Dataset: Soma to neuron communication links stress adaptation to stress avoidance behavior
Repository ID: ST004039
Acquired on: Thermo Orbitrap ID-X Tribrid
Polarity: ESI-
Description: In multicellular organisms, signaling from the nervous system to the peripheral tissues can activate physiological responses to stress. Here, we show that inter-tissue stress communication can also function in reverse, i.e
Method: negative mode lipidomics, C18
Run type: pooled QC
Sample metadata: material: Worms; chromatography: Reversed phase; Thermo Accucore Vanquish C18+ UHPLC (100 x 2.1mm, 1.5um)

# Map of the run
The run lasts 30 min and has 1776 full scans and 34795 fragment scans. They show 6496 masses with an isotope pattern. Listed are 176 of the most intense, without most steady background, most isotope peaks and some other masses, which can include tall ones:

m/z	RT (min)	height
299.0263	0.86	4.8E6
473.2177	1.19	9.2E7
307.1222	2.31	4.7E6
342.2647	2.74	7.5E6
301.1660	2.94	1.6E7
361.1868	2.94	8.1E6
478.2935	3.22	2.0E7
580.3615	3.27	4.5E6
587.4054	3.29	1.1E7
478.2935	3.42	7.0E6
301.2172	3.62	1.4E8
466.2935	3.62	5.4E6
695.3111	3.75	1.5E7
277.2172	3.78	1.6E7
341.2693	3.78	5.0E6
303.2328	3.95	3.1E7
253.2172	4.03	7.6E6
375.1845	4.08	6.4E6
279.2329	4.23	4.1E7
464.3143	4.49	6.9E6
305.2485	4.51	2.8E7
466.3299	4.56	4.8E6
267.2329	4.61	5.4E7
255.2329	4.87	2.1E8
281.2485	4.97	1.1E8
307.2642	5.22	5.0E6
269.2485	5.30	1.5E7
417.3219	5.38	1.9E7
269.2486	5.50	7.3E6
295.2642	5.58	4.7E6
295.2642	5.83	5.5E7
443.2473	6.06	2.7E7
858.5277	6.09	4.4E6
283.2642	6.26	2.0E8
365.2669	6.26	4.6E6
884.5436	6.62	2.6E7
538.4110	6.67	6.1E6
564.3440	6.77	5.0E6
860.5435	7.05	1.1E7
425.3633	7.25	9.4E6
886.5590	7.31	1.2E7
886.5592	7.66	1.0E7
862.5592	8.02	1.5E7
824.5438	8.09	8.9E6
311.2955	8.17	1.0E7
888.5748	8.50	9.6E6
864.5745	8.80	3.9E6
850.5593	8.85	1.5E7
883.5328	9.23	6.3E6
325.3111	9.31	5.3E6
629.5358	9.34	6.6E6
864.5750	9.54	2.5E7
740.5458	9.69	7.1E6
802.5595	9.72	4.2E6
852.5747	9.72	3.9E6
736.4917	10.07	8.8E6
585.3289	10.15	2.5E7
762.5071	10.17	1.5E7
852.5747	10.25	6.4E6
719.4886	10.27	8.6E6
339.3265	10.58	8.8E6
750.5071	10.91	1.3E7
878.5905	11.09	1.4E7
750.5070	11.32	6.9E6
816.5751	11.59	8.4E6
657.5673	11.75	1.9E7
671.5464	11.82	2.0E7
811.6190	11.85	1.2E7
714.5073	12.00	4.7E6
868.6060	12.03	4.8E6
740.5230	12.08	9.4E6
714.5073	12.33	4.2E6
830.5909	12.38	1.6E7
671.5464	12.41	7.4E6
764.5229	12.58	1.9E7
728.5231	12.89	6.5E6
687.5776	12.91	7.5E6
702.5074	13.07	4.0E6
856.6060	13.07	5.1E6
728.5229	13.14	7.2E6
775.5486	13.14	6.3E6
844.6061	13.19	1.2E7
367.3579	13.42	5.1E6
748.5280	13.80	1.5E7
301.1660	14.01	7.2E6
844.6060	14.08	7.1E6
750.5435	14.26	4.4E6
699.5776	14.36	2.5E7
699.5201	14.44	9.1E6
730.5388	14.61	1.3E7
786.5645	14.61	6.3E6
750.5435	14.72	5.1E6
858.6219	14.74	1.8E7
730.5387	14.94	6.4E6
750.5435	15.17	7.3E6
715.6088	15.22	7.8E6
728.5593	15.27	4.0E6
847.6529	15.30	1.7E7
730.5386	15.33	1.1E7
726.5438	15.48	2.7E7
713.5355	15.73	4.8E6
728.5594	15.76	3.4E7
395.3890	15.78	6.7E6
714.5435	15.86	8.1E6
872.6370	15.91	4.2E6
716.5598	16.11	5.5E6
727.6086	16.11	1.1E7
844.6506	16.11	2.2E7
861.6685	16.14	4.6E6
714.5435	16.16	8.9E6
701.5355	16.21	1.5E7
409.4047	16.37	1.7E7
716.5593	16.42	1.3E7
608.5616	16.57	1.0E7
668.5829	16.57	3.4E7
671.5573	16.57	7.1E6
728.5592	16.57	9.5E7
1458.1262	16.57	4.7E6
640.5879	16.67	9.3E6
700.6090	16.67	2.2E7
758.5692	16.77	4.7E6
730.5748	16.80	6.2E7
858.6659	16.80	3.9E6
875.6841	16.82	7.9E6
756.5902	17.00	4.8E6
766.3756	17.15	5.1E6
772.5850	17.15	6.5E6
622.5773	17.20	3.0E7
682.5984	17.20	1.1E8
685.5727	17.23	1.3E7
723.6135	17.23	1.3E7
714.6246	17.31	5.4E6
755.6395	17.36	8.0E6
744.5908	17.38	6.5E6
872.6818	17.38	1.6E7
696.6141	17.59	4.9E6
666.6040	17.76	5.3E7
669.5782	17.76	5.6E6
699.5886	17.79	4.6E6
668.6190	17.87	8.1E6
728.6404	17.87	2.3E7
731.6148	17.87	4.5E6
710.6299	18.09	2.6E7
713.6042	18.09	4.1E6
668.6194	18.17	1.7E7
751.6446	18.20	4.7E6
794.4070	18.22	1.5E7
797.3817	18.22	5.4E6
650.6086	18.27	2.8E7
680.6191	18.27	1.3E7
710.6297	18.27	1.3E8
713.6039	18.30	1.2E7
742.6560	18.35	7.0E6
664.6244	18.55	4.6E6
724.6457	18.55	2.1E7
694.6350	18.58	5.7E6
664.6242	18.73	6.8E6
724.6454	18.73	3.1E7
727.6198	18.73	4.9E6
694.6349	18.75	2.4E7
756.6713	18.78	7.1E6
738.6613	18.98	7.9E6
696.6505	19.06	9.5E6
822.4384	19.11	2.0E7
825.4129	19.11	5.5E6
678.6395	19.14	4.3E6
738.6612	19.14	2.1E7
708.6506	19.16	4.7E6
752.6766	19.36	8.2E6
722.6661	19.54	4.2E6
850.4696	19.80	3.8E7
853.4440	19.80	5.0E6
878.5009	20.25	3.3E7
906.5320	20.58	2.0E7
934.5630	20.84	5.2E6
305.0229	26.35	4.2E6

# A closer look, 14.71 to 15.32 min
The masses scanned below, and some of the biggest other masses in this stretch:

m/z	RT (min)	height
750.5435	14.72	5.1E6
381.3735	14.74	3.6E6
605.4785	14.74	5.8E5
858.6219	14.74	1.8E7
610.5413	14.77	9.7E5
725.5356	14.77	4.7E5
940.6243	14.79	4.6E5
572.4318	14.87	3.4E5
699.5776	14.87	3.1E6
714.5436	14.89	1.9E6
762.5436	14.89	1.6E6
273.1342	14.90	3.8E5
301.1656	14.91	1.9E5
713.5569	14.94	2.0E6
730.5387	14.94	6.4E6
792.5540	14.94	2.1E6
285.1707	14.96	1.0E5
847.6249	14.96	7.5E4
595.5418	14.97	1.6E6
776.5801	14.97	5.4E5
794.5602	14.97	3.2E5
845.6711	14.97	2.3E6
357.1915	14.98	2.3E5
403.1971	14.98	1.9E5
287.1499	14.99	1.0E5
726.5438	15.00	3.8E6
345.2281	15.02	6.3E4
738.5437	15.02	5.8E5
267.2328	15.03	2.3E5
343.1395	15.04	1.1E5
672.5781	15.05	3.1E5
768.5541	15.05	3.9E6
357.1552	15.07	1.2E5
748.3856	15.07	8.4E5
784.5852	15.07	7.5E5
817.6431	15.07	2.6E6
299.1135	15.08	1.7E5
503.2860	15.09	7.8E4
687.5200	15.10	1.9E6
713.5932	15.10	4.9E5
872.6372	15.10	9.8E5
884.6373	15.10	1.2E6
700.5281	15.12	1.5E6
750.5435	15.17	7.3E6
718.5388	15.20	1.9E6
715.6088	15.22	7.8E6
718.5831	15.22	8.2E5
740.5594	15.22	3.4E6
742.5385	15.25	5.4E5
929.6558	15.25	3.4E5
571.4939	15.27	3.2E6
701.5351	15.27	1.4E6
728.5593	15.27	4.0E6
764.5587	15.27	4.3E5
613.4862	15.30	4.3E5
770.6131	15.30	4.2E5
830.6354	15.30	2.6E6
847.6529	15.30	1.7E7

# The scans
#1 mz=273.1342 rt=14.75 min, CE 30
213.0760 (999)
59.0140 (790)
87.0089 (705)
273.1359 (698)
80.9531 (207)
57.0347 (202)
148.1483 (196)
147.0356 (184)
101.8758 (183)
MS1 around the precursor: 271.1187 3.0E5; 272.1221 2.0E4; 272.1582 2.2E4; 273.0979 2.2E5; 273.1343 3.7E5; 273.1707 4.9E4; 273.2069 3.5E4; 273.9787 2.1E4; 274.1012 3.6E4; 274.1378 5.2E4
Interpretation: Ion formula C13H21O6-; adduct and structure open.
Peak formulas, by exact mass:
273.1359 precursor
213.0760 C10H13O5- (C3H8O lost)
87.0089 C3H3O3-
59.0140 C2H3O2-
57.0347 C3H5O-

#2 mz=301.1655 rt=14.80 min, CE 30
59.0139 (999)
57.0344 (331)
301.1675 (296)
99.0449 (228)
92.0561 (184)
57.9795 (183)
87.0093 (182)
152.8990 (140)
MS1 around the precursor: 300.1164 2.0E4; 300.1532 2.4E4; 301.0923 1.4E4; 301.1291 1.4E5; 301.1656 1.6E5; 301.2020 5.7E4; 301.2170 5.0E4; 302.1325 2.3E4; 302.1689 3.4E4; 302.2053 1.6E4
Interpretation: Ion formula C15H25O6-; adduct and structure open.
Peak formulas, by exact mass:
301.1675 precursor
99.0449 C5H7O2-
87.0093 C3H3O3-
59.0139 C2H3O2-
57.0344 C3H5O-

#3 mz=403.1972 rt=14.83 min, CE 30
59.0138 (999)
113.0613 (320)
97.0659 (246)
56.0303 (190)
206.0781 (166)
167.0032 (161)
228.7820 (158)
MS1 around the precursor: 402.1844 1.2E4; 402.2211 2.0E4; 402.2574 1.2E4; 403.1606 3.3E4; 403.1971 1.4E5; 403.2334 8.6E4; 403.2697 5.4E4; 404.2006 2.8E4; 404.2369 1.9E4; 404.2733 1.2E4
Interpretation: Ion formula C19H31O9-; adduct and structure open.
Peak formulas, by exact mass:
113.0613 C6H9O2-
97.0659 C6H9O-
59.0138 C2H3O2-

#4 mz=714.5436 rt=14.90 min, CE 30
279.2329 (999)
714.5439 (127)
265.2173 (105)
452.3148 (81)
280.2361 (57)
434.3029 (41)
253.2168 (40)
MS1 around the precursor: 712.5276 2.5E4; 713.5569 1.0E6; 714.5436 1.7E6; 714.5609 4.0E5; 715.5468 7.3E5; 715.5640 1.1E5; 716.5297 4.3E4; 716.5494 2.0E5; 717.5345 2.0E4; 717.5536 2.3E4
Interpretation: C40H77NO7P-; most likely C40H78NO7P as [M-H]-. No structure assigned. Likely class: Glycerophospholipids.
Peak formulas, by exact mass:
714.5439 precursor
452.3148 C22H47NO6P-
434.3029 C22H45NO5P-
279.2329 C18H31O2-
265.2173 C17H29O2-
253.2168 C16H29O2-

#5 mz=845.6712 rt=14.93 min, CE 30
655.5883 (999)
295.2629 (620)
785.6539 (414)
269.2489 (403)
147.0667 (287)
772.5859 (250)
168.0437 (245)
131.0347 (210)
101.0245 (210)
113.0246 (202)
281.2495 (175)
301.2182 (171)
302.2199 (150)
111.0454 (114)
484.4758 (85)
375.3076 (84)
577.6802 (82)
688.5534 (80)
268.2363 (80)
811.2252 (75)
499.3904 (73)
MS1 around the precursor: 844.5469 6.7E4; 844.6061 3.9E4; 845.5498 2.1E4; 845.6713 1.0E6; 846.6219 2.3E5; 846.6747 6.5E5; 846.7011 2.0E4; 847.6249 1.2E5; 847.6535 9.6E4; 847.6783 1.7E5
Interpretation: Fragments are those of a sphingomyelin. Mass fits SM 41:1;O2, C46H93N2O6P, as [M+HCOO]-.
Peak formulas, by exact mass:
785.6539 C45H90N2O6P- (C2H4O2 lost)
772.5859 C43H83NO8P- (C4H11N lost)
301.2182 C20H29O2-
281.2495 C18H33O2-
269.2489 C17H33O2-
168.0437 C4H11NO4P-
147.0667 C6H11O4-
131.0347 C5H7O4-
113.0246 C5H5O3-
111.0454 C6H7O2-
101.0245 C4H5O3-

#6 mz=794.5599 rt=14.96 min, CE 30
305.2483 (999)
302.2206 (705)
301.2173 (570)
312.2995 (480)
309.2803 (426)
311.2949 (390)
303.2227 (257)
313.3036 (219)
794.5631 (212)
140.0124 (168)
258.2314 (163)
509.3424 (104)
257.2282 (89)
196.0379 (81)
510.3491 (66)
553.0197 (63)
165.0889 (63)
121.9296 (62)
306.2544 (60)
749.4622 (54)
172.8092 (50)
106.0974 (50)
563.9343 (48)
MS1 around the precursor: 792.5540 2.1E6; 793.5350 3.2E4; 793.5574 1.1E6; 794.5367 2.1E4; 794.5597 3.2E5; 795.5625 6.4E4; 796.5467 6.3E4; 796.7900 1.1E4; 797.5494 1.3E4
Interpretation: Tentatively the lipid PE 40:5 (C45H80NO8P, [M-H]-). What was isolated is the M+2 isotope of that ion.

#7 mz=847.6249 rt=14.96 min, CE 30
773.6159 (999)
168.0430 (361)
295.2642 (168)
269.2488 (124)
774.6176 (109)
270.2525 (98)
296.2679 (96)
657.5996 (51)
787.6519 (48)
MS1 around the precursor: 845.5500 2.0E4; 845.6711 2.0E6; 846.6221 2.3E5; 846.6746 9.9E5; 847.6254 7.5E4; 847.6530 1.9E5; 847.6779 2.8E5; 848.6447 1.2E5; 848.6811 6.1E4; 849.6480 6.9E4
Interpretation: Ion formula C46H89NO10P-; adduct and structure open. What was isolated is the M+1 isotope of that ion. The spectrum may be mixed.

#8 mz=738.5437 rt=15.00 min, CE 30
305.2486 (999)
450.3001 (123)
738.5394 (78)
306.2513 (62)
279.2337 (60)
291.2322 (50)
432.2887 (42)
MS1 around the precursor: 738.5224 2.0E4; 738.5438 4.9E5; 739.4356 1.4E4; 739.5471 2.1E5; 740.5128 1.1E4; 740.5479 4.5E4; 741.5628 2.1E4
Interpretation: C42H77NO7P-; most likely C42H78NO7P as [M-H]-. No structure assigned. Likely class: Glycerophospholipids.
Peak formulas, by exact mass:
738.5394 precursor
450.3001 C22H45NO6P-
432.2887 C22H43NO5P-
305.2486 C20H33O2-
291.2322 C19H31O2-
279.2337 C18H31O2-

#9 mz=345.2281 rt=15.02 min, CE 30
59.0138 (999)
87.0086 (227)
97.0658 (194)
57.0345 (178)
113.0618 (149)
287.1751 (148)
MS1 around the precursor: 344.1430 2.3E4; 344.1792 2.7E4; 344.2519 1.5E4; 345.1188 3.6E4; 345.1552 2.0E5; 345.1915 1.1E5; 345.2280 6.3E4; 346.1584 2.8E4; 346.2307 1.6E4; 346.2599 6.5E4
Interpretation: Best ion formula, uncertain: C18H33O6-. The spectrum may be mixed.
Peak formulas, by exact mass:
97.0658 C6H9O-
87.0086 C3H3O3-
59.0138 C2H3O2-
57.0345 C3H5O-

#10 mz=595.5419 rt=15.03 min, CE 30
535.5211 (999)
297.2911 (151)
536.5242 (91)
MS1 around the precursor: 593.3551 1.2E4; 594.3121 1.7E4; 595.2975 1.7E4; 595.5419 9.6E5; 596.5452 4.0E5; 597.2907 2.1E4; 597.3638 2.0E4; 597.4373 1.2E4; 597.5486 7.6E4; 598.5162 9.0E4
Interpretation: C36H71N2O4-; most likely C34H68N2O2 as [M+CH3COO]-. No structure assigned.
Peak formulas, by exact mass:
535.5211 C34H67N2O2- (C2H4O2 lost)
297.2911 C18H37N2O-
Ranked candidates for C34H68N2O2 [M+CH3COO]-:
N-[2-(hexadecanoylamino)ethyl]hexadecanamide, CCCCCCCCCCCCCCCC(=O)NCCNC(=O)CCCCCCCCCCCCCCC, p=0.18
N-[1-(hexadecanoylamino)ethyl]hexadecanamide, CCCCCCCCCCCCCCCC(=O)NC(C)NC(=O)CCCCCCCCCCCCCCC, p=0.05
other, p=0.77

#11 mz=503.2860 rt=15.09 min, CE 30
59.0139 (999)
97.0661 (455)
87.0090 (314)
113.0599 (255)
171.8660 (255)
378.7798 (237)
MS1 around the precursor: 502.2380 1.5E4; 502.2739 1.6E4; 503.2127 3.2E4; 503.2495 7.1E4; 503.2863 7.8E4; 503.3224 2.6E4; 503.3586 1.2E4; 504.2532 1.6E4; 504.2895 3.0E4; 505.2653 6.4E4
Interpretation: Formula: undetermined. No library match. The spectrum may be mixed.

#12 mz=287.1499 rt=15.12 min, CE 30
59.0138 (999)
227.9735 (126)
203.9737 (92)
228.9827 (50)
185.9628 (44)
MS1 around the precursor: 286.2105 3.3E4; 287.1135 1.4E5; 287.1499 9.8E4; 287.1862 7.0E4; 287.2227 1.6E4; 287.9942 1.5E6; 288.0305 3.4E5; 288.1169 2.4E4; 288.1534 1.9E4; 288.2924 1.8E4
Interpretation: Best ion formula, uncertain: C14H23O6-. The spectrum may be mixed.
Peak formulas, by exact mass:
59.0138 C2H3O2-

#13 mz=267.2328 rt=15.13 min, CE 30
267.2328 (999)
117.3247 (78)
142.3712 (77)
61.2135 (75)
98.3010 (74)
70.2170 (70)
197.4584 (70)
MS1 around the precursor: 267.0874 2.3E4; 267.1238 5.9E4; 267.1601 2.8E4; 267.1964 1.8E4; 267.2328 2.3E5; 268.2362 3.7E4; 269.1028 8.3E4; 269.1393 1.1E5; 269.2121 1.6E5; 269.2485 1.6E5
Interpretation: Best ion formula, uncertain: C17H31O2-. This ion alone may not settle the call.

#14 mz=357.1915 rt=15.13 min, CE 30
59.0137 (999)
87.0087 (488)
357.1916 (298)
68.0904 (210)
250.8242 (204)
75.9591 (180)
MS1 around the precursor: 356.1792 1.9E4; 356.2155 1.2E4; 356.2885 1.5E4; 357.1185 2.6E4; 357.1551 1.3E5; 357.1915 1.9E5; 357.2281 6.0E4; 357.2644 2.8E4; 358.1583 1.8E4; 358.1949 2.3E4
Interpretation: Best ion formula, uncertain: C18H29O7-. The spectrum may be mixed.
Peak formulas, by exact mass:
357.1916 precursor
87.0087 C3H3O3-
59.0137 C2H3O2-

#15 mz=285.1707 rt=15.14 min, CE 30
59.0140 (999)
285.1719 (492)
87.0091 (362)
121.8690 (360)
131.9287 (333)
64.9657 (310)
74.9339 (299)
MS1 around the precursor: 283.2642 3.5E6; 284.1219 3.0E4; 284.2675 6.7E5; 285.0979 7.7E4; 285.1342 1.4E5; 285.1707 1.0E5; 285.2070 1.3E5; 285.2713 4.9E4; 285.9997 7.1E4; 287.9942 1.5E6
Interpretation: Best ion formula, uncertain: C15H25O5-. A better scan would help confirm this. The spectrum may be mixed.
Peak formulas, by exact mass:
285.1719 precursor
87.0091 C3H3O3-
59.0140 C2H3O2-

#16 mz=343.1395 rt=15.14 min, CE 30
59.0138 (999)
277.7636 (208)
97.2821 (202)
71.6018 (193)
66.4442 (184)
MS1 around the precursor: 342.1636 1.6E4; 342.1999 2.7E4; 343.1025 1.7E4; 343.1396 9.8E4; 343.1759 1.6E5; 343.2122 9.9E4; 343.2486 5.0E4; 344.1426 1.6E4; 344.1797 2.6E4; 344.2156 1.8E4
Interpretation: Ion formula C16H23O8-; adduct and structure open. A better scan would help confirm this. The spectrum may be mixed.
Peak formulas, by exact mass:
59.0138 C2H3O2-

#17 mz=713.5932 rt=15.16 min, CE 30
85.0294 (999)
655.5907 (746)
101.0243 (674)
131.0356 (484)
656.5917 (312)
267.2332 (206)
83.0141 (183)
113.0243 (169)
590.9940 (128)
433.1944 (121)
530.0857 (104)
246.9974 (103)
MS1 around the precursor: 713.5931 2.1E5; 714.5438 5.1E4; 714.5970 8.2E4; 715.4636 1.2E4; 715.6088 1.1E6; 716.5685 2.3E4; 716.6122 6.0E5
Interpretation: Formula: undetermined. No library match.

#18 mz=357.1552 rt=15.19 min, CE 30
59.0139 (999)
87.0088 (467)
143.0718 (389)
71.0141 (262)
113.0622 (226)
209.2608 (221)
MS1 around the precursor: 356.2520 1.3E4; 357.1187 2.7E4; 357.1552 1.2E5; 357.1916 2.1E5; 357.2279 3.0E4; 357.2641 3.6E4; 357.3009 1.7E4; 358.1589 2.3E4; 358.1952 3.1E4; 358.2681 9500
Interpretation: Ion formula C17H25O8-; adduct and structure open.
Peak formulas, by exact mass:
143.0718 C7H11O3-
87.0088 C3H3O3-
71.0141 C3H3O2-
59.0139 C2H3O2-

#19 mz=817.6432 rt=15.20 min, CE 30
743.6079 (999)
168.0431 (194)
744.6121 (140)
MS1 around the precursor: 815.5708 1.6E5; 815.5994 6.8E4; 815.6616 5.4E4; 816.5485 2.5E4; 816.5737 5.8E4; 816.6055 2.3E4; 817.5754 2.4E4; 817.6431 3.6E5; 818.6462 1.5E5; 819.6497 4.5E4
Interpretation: Lipid SM 38:1;O2 (C43H87N2O6P, [M+CH3COO]-); chains and positions are not fixed.
Peak formulas, by exact mass:
743.6079 C42H84N2O6P- (C3H6O2 lost)
168.0431 C4H11NO4P-

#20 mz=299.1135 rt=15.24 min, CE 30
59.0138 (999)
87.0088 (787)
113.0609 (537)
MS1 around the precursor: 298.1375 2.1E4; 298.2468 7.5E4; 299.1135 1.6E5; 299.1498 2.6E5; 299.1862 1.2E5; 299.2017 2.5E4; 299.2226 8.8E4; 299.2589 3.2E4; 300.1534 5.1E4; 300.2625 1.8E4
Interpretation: Ion formula C14H19O7-; adduct and structure open.
Peak formulas, by exact mass:
113.0609 C6H9O2-
87.0088 C3H3O3-
59.0138 C2H3O2-

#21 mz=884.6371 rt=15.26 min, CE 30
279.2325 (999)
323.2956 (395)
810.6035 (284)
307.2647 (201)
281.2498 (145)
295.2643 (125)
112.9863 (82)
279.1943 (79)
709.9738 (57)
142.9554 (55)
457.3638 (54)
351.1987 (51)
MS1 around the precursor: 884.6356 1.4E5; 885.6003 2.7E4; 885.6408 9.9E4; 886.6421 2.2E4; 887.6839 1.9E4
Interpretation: PC 18:2_21:1, C47H88NO8P, [M+CH3COO]-; phosphatidylcholine by its class-specific fragments. Double-bond positions are not determined.
Peak formulas, by exact mass:
810.6035 C46H85NO8P- (C3H6O2 lost)
323.2956 C21H39O2-
307.2647 C20H35O2-
295.2643 C19H35O2-
279.2325 C18H31O2-

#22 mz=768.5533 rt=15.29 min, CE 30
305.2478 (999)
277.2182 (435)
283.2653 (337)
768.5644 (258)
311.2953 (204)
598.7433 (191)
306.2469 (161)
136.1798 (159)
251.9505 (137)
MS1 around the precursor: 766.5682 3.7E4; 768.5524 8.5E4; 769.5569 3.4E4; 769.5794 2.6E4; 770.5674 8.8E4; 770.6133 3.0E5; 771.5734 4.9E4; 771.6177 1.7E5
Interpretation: Lipid PE 38:3 (C43H80NO8P, [M-H]-); chains and positions are not fixed.
Peak formulas, by exact mass:
311.2953 C20H39O2-
305.2478 C20H33O2-
283.2653 C18H35O2-
277.2182 C18H29O2-

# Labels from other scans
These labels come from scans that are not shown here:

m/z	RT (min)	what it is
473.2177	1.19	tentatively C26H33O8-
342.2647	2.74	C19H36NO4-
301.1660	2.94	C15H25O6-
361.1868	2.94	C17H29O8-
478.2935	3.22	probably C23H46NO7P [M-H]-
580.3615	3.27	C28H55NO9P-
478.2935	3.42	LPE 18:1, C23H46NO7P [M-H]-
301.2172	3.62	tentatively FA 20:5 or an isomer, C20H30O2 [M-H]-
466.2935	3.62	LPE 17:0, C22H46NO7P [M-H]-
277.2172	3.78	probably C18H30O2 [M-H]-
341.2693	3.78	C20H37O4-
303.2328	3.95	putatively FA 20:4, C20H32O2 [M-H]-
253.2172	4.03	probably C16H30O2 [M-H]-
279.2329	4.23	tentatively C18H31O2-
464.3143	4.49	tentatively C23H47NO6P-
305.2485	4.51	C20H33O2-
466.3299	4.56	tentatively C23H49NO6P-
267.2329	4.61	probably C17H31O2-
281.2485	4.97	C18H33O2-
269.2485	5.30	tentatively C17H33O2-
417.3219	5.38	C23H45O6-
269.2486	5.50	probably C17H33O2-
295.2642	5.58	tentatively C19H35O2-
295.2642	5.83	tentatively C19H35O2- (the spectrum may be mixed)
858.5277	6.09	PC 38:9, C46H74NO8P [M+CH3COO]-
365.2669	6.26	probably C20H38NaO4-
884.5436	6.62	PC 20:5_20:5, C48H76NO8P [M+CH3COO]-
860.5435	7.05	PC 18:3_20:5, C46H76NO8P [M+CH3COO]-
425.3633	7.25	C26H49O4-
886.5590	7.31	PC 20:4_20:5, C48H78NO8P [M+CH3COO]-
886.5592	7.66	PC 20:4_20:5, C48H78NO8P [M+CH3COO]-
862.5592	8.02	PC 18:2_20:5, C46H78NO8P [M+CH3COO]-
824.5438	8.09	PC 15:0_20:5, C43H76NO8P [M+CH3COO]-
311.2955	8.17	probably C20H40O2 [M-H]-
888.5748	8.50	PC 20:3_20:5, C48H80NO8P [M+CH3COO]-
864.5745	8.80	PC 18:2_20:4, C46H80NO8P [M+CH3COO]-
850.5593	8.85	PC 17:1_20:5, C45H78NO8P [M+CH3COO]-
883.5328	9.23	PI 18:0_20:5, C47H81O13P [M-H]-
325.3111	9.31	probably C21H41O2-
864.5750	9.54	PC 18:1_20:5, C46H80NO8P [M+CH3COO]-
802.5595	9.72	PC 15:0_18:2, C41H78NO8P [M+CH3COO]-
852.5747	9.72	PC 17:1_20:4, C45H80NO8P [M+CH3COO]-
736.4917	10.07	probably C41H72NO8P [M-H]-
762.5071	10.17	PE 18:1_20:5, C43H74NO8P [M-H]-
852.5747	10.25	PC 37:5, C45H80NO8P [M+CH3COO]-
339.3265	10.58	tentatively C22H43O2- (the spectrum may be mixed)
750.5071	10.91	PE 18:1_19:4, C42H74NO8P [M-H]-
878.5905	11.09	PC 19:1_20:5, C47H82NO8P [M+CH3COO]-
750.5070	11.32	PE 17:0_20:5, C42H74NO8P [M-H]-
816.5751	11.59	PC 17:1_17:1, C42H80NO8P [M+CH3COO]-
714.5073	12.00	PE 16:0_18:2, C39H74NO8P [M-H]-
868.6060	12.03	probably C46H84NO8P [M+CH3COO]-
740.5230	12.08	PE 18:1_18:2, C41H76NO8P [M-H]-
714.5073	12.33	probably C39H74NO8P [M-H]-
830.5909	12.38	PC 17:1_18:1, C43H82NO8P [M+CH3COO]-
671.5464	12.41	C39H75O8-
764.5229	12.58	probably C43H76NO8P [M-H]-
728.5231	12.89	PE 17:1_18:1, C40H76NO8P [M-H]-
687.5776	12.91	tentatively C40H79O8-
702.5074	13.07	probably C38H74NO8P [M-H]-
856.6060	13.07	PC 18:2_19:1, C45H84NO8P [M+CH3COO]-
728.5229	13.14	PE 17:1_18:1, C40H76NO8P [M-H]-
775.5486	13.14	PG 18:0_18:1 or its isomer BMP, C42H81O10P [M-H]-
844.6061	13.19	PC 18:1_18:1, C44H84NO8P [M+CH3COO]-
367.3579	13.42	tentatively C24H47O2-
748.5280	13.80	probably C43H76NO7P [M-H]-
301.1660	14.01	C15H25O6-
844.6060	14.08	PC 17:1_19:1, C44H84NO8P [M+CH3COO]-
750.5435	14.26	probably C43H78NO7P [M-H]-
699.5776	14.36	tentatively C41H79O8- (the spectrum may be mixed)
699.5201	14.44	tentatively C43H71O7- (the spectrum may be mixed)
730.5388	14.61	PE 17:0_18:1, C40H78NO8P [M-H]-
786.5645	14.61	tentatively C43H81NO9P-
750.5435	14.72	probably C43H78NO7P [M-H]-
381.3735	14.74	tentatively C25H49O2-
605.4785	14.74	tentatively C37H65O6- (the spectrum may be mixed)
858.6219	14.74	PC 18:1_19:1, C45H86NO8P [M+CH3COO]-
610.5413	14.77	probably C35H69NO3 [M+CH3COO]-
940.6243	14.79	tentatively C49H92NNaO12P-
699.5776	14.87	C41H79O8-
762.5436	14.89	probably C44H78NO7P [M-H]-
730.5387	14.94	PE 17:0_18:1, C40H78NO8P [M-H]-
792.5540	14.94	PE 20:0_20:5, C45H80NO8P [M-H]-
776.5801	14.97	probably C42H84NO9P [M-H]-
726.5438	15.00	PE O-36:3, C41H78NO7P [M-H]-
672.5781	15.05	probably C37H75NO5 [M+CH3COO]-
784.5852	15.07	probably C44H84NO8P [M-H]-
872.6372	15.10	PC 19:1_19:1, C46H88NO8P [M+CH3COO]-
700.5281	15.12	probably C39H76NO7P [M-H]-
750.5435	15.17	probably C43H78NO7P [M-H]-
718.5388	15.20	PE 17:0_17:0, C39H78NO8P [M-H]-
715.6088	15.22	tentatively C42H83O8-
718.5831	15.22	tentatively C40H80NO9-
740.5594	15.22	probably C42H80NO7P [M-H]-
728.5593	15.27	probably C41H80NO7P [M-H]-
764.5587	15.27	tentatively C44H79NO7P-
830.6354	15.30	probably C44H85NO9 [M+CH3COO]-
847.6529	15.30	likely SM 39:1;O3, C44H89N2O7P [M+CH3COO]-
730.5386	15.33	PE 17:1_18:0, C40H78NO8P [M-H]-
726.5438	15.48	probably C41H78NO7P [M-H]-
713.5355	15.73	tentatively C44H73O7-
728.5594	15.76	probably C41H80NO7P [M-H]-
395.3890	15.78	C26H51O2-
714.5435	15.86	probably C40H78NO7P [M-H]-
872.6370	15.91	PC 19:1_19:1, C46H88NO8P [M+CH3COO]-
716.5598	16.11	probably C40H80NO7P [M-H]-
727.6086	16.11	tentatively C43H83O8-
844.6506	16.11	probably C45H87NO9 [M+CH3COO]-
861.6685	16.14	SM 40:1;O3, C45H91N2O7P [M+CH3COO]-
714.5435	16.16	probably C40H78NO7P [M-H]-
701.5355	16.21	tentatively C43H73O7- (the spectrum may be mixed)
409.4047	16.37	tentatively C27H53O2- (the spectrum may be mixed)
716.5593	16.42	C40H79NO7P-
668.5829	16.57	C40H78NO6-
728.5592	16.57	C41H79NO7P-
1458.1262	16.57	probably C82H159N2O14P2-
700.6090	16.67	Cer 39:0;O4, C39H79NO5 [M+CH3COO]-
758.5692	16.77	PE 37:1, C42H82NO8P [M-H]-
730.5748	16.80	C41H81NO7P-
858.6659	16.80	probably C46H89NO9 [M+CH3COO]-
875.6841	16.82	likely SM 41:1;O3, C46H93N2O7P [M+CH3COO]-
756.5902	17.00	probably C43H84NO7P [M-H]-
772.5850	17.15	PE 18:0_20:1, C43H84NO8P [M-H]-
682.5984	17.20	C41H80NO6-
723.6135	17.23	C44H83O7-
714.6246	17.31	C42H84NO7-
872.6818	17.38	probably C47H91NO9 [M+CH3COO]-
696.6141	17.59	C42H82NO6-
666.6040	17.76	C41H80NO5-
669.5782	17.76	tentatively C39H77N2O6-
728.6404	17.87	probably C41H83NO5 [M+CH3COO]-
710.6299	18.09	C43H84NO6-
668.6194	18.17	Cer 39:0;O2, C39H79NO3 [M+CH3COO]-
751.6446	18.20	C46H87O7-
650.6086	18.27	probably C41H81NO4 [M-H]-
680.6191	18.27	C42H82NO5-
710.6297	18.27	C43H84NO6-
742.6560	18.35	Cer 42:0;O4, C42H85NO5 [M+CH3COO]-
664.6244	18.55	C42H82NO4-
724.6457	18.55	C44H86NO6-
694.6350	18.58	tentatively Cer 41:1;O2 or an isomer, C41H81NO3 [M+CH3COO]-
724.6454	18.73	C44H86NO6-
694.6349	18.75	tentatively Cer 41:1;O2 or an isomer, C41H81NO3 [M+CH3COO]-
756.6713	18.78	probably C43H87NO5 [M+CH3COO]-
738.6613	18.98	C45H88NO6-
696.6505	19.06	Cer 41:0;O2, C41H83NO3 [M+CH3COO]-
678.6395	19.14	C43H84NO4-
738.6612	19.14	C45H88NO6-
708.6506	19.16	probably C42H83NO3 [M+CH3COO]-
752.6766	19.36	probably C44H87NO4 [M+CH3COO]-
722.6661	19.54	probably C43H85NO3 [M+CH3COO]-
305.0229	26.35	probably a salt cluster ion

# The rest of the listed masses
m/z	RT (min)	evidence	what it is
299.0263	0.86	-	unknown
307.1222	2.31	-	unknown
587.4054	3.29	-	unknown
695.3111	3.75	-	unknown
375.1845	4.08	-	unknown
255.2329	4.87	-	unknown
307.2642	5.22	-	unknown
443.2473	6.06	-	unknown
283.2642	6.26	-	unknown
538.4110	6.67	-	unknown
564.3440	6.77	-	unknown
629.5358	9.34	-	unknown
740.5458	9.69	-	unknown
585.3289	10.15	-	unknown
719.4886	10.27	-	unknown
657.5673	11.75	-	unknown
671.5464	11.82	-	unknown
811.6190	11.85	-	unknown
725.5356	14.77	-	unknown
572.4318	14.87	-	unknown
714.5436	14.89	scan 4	probably C40H78NO7P [M-H]-
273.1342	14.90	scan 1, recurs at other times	C13H21O6- (perhaps background, or a peak's tail)
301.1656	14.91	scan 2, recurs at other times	C15H25O6- (perhaps background, or a peak's tail)
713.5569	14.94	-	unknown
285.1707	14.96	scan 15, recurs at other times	tentatively C15H25O5- (the spectrum may be mixed) (perhaps background, or a peak's tail)
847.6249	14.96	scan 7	perhaps an isotope peak of C46H89NO10P-
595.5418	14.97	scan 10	probably C34H68N2O2 [M+CH3COO]-
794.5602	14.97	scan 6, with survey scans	probably an isotope peak of 792.5540
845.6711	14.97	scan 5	SM 41:1;O2, C46H93N2O6P [M+HCOO]-
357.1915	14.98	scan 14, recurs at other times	tentatively C18H29O7- (the spectrum may be mixed) (perhaps background, or a peak's tail)
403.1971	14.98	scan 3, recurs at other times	C19H31O9- (perhaps background, or a peak's tail)
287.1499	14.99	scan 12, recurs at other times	tentatively C14H23O6- (the spectrum may be mixed) (perhaps background, or a peak's tail)
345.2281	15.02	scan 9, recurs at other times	tentatively C18H33O6- (the spectrum may be mixed) (perhaps background, or a peak's tail)
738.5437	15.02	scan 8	probably C42H78NO7P [M-H]-
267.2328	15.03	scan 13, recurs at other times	tentatively C17H31O2- (perhaps background, or a peak's tail)
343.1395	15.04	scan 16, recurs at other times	probably C16H23O8- (the spectrum may be mixed) (perhaps background, or a peak's tail)
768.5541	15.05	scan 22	PE 38:3, C43H80NO8P [M-H]-
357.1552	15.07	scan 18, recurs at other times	C17H25O8- (perhaps background, or a peak's tail)
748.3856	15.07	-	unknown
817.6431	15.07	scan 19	SM 38:1;O2, C43H87N2O6P [M+CH3COO]-
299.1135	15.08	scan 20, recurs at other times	C14H19O7- (perhaps background, or a peak's tail)
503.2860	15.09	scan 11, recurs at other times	unknown (perhaps background, or a peak's tail)
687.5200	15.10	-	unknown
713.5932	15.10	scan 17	unknown
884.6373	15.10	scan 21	PC 18:2_21:1, C47H88NO8P [M+CH3COO]-
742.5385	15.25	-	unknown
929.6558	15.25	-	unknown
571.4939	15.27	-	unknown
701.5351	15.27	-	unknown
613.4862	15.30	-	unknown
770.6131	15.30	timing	probably [M-H]- of the molecule that gives 830.6354 (C44H85NO9)
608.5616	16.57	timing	probably [M-H]- of the molecule that gives 668.5829 (C38H75NO4)
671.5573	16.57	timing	probably [M+NO3]- of the molecule that gives 668.5829 (C38H75NO4)
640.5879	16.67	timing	probably [M-H]- of the molecule that gives 700.6090 (Cer 39:0;O4)
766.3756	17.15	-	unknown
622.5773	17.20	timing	probably [M-H]- of the molecule that gives 682.5984 (C39H77NO4)
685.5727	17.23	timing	probably [M+NO3]- of the molecule that gives 682.5984 (C39H77NO4)
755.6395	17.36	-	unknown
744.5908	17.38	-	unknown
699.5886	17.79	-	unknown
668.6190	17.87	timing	probably [M-H]- of the molecule that gives 728.6404 (C41H83NO5)
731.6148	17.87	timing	probably [M+NO3]- of the molecule that gives 728.6404 (C41H83NO5)
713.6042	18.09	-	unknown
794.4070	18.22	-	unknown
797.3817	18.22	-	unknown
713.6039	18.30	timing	probably [M+NO3]- of the molecule that gives 650.6086 (C41H81NO4)
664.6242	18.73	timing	probably [M-H]- of the molecule that gives 724.6454 (C42H83NO4)
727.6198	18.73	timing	probably [M+NO3]- of the molecule that gives 724.6454 (C42H83NO4)
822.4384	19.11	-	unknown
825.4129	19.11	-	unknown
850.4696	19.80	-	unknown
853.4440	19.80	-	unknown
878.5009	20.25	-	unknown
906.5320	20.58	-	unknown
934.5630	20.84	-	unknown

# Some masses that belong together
- At 15.30 min, 2 masses probably come from one molecule, C44H85NO9: 830.6354 [M+CH3COO]- and 770.6131 [M-H]-.
- At 16.57 min, 3 masses probably come from one molecule, C38H75NO4: 668.5829 [M+CH3COO]-, 608.5616 [M-H]- and 671.5573 [M+NO3]-.
- At 16.67 min, 2 masses probably come from one molecule, Cer 39:0;O4 (C39H79NO5): 700.6090 [M+CH3COO]- and 640.5879 [M-H]-.
- At 17.20 min, 3 masses probably come from one molecule, C39H77NO4: 682.5984 [M+CH3COO]-, 622.5773 [M-H]- and 685.5727 [M+NO3]-.
- At 17.87 min, 3 masses probably come from one molecule, C41H83NO5: 728.6404 [M+CH3COO]-, 668.6190 [M-H]- and 731.6148 [M+NO3]-.
- At 18.27 min, 2 masses probably come from one molecule, C41H81NO4: 650.6086 [M-H]- and 713.6039 [M+NO3]-.
- At 18.73 min, 3 masses probably come from one molecule, C42H83NO4: 724.6454 [M+CH3COO]-, 664.6242 [M-H]- and 727.6198 [M+NO3]-.